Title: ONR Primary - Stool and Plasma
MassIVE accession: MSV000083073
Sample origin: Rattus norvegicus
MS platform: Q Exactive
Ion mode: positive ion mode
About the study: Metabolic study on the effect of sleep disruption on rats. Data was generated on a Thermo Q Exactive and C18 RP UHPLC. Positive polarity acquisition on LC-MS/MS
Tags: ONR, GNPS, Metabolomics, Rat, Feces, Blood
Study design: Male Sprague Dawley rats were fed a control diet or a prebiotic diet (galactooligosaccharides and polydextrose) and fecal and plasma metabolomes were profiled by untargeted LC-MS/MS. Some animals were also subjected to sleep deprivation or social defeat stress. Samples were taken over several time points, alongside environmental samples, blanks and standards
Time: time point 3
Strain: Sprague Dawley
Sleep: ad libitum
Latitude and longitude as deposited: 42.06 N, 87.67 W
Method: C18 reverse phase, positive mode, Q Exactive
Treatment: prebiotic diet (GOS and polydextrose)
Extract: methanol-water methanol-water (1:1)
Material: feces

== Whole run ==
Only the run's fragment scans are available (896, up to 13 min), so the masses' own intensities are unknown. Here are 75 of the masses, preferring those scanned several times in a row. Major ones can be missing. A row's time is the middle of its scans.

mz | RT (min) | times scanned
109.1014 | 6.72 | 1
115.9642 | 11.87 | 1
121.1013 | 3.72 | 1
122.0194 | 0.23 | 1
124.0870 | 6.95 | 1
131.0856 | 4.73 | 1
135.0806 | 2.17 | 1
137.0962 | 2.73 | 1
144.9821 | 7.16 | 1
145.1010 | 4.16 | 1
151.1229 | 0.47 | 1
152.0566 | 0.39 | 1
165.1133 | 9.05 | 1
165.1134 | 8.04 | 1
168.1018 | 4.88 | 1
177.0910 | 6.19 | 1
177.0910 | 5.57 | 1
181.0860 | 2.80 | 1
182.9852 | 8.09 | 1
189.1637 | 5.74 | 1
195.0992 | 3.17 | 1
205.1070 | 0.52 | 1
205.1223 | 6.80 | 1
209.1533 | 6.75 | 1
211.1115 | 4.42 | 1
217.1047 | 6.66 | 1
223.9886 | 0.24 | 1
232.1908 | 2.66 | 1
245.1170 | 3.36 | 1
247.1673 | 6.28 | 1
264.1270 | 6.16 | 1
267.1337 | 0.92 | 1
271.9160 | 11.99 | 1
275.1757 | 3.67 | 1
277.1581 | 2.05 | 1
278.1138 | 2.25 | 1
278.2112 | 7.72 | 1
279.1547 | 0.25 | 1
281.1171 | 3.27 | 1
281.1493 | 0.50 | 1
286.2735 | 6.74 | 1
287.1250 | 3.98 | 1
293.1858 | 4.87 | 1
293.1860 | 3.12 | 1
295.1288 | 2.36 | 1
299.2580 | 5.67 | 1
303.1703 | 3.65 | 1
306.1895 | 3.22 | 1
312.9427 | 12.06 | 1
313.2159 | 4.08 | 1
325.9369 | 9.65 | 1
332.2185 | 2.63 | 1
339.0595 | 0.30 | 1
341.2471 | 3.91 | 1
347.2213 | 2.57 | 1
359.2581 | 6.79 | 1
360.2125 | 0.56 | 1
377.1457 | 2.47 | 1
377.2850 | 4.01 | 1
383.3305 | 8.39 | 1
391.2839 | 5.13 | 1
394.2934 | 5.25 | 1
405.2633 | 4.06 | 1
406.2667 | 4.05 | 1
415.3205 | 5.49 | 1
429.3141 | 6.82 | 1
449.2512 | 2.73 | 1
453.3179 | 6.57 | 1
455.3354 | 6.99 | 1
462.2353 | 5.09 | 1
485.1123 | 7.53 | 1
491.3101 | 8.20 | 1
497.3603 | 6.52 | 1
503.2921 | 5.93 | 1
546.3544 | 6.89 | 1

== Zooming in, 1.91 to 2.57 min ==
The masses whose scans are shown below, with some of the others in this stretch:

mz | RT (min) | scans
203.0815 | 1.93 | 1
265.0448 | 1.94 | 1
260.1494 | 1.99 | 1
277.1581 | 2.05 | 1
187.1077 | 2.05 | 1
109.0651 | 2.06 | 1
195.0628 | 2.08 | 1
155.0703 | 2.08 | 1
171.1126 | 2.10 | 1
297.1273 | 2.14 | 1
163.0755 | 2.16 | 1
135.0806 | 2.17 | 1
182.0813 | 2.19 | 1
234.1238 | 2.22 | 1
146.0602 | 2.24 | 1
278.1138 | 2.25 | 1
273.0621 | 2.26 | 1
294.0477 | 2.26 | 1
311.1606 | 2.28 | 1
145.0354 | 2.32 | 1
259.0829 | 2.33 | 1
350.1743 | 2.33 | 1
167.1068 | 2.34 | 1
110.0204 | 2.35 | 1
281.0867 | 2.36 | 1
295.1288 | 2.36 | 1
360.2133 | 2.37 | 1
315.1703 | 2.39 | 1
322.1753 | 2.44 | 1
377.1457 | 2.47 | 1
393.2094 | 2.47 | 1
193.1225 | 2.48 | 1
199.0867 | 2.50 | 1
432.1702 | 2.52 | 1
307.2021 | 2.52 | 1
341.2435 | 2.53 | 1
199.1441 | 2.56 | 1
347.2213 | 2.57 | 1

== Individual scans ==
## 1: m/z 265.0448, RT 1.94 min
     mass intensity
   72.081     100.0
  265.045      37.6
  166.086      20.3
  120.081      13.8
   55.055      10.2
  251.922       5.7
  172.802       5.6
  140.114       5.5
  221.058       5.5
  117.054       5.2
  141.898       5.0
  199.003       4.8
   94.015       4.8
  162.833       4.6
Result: Small ions: 117.054 C5H9O3+.

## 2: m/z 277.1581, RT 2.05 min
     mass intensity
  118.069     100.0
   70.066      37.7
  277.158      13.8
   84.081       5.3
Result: C12H25N2O3S+; most likely C12H24N2O3S as [M+H]+. No structure assigned.
Peak formulas, by exact mass:
- m/z 70.066 C4H8N+
- m/z 84.081 C5H10N+
- m/z 118.069 C5H12NS+
- m/z 277.158 precursor

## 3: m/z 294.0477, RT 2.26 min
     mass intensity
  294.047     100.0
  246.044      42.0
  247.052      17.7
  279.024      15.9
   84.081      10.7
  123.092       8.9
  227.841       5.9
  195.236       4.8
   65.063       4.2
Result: Formula only (level 4): C11H11N5OS2, [M+H]+.
Peak formulas, by exact mass:
- m/z 246.044 C10H8N5OS+ (CH4S lost)
- m/z 247.052 C10H9N5OS+•
- m/z 279.024 C10H9N5OS2+•
- m/z 294.047 precursor

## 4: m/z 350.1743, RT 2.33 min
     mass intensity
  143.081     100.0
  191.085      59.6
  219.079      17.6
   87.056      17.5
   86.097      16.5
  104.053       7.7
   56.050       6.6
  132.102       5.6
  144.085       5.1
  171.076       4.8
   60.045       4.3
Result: C14H28N3O5S+; most likely C14H27N3O5S as [M+H]+. No structure assigned.
Peak formulas, by exact mass:
- m/z 56.050 C3H6N+
- m/z 60.045 C2H6NO+
- m/z 86.097 C5H12N+
- m/z 87.056 C3H7N2O+
- m/z 104.053 C4H10NS+
- m/z 132.102 C6H14NO2+
- m/z 143.081 C6H11N2O2+
- m/z 171.076 C7H11N2O3+
- m/z 191.085 C7H15N2O2S+
- m/z 219.079 C8H15N2O3S+
Structure candidates for C14H27N3O5S [M+H]+, most likely first:
- 20% Ser-Met-Leu, CSCCC(NC(=O)C(N)CO)C(=O)NC(CC(C)C)C(=O)O
- 10% Ser-Met-Ile, CCC(C)C(NC(=O)C(CCSC)NC(=O)C(N)CO)C(=O)O
- 70% not listed

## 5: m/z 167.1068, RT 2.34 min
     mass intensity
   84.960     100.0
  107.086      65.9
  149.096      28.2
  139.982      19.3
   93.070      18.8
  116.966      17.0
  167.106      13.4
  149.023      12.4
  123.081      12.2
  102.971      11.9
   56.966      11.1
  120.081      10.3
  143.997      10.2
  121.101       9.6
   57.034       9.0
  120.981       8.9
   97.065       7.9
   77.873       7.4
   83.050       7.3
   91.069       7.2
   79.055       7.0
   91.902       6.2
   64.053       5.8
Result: Mass differences fit H2O to 149.096, C2H4O2 to 107.086. Small ions: 149.096 C10H13O+, 123.081 C8H11O+, 121.101 C9H13+, 120.081 C8H10N+, 107.086 C8H11+, 97.065 C6H9O+, 93.070 C7H9+, 79.055 C6H7+.

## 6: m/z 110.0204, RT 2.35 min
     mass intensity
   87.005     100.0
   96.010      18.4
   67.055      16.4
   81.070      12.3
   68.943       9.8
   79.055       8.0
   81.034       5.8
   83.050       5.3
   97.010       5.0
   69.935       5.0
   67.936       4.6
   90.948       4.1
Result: Likely inorganic or metal-containing ion. This scan alone may not settle the call.

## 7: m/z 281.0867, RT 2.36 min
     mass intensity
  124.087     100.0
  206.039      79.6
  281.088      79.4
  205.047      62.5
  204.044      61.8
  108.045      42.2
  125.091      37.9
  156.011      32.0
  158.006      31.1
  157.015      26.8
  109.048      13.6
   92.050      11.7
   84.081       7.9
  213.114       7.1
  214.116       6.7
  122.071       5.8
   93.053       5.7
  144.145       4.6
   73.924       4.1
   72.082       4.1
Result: Small ions: 124.087 C6H10N3+, 122.071 C6H8N3+, 108.045 C6H6NO+, 84.081 C5H10N+.

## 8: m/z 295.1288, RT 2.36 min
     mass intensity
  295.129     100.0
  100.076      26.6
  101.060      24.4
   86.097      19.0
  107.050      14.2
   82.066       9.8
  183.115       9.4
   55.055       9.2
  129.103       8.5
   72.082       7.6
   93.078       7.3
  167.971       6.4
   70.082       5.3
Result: Ion formula probably C14H19N2O5+.
Peak formulas, by exact mass:
- m/z 55.055 C4H7+
- m/z 72.082 C4H10N+
- m/z 82.066 C5H8N+
- m/z 86.097 C5H12N+
- m/z 100.076 C5H10NO+
- m/z 101.060 C5H9O2+
- m/z 107.050 C7H7O+
- m/z 129.103 C6H13N2O+
- m/z 295.129 precursor

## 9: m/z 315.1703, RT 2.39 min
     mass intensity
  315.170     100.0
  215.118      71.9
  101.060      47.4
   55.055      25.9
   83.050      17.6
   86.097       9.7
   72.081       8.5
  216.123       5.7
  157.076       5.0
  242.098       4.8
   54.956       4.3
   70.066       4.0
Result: Ion formula probably C18H23N2O3+.
Peak formulas, by exact mass:
- m/z 55.055 C4H7+
- m/z 70.066 C4H8N+
- m/z 72.081 C4H10N+
- m/z 83.050 C5H7O+
- m/z 86.097 C5H12N+
- m/z 101.060 C5H9O2+
- m/z 157.076 C10H9N2+
- m/z 215.118 C13H15N2O+
- m/z 315.170 precursor

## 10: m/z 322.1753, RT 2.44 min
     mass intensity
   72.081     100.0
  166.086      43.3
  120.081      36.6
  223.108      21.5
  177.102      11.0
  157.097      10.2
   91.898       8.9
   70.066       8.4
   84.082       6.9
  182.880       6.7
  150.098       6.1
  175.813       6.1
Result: Likely Val-Gly-Phe, CC(C)C(N)C(=O)NCC(=O)NC(Cc1ccccc1)C(=O)O or a close isomer (C16H23N3O4, [M+H]+).
Peak formulas, by exact mass:
- m/z 70.066 C4H8N+
- m/z 72.081 C4H10N+
- m/z 84.082 C5H10N+
- m/z 120.081 C8H10N+
- m/z 157.097 C7H13N2O2+
- m/z 166.086 C9H12NO2+
- m/z 177.102 C10H13N2O+
- m/z 223.108 C11H15N2O3+ (C5H9NO lost)

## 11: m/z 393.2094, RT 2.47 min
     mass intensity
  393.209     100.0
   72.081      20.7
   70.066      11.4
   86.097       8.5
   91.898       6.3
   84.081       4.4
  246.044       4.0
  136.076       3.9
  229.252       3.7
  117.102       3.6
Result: Small ions: 136.076 C8H10NO+, 86.097 C5H12N+, 84.081 C5H10N+.

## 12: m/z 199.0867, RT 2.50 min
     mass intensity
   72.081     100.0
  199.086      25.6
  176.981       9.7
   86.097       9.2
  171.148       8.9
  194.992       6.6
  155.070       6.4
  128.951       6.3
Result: Composition C12H11N2O+; not identified further. This scan alone may not settle the call.

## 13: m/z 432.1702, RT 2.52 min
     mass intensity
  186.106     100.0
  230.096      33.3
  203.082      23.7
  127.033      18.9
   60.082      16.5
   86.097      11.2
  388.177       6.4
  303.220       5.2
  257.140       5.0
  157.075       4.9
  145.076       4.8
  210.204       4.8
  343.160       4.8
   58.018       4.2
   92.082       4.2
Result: Small ions: 86.097 C5H12N+.

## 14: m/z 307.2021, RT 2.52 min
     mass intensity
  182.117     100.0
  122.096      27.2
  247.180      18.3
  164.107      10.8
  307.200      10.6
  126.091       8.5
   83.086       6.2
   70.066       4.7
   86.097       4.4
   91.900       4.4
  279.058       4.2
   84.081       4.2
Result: Ion formula probably C17H27N2O3+.
Peak formulas, by exact mass:
- m/z 70.066 C4H8N+
- m/z 83.086 C6H11+
- m/z 84.081 C5H10N+
- m/z 86.097 C5H12N+
- m/z 122.096 C8H12N+
- m/z 126.091 C7H12NO+
- m/z 164.107 C10H14NO+
- m/z 182.117 C10H16NO2+
- m/z 247.180 C15H23N2O+ (C2H4O2 lost)
- m/z 307.200 precursor

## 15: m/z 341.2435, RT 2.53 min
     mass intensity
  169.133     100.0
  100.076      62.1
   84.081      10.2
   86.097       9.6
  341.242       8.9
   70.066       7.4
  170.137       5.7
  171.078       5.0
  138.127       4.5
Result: Composition C18H33N2O4+; not identified further.
Peak formulas, by exact mass:
- m/z 70.066 C4H8N+
- m/z 84.081 C5H10N+
- m/z 86.097 C5H12N+
- m/z 100.076 C5H10NO+
- m/z 138.127 C9H16N+
- m/z 169.133 C9H17N2O+
- m/z 341.242 precursor

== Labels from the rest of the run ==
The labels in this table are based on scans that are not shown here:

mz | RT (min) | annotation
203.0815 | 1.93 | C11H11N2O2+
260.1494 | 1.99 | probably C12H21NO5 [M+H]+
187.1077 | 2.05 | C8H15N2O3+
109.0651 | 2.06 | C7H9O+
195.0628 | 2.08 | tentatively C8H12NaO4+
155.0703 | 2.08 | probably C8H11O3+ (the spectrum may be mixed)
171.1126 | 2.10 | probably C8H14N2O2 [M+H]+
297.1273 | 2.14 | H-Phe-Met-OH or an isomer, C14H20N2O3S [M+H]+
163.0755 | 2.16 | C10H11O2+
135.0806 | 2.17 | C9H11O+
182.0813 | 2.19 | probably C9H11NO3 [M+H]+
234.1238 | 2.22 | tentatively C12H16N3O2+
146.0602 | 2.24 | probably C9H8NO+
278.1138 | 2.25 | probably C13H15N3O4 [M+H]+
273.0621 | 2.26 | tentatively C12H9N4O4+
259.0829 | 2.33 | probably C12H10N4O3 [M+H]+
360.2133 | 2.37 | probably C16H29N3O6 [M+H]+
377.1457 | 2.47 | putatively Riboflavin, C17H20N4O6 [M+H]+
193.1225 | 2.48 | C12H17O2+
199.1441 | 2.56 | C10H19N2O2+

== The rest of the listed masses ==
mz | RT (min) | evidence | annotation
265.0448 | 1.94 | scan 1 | unknown
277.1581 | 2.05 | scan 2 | probably C12H24N2O3S [M+H]+
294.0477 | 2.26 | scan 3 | probably C11H11N5OS2 [M+H]+
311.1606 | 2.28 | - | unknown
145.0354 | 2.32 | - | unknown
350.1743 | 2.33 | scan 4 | probably C14H27N3O5S [M+H]+
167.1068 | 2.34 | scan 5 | unknown
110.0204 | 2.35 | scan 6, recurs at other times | probably an inorganic or metal-containing ion (perhaps background, or a peak's tail)
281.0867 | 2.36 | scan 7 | unknown
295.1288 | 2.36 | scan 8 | tentatively C14H19N2O5+
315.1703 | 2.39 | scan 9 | tentatively C18H23N2O3+
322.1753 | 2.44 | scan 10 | likely Val-Gly-Phe or an isomer, C16H23N3O4 [M+H]+
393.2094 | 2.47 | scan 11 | unknown
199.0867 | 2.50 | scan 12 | probably C12H11N2O+
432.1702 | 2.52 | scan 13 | unknown
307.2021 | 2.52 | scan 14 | tentatively C17H27N2O3+
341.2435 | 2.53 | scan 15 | C18H33N2O4+
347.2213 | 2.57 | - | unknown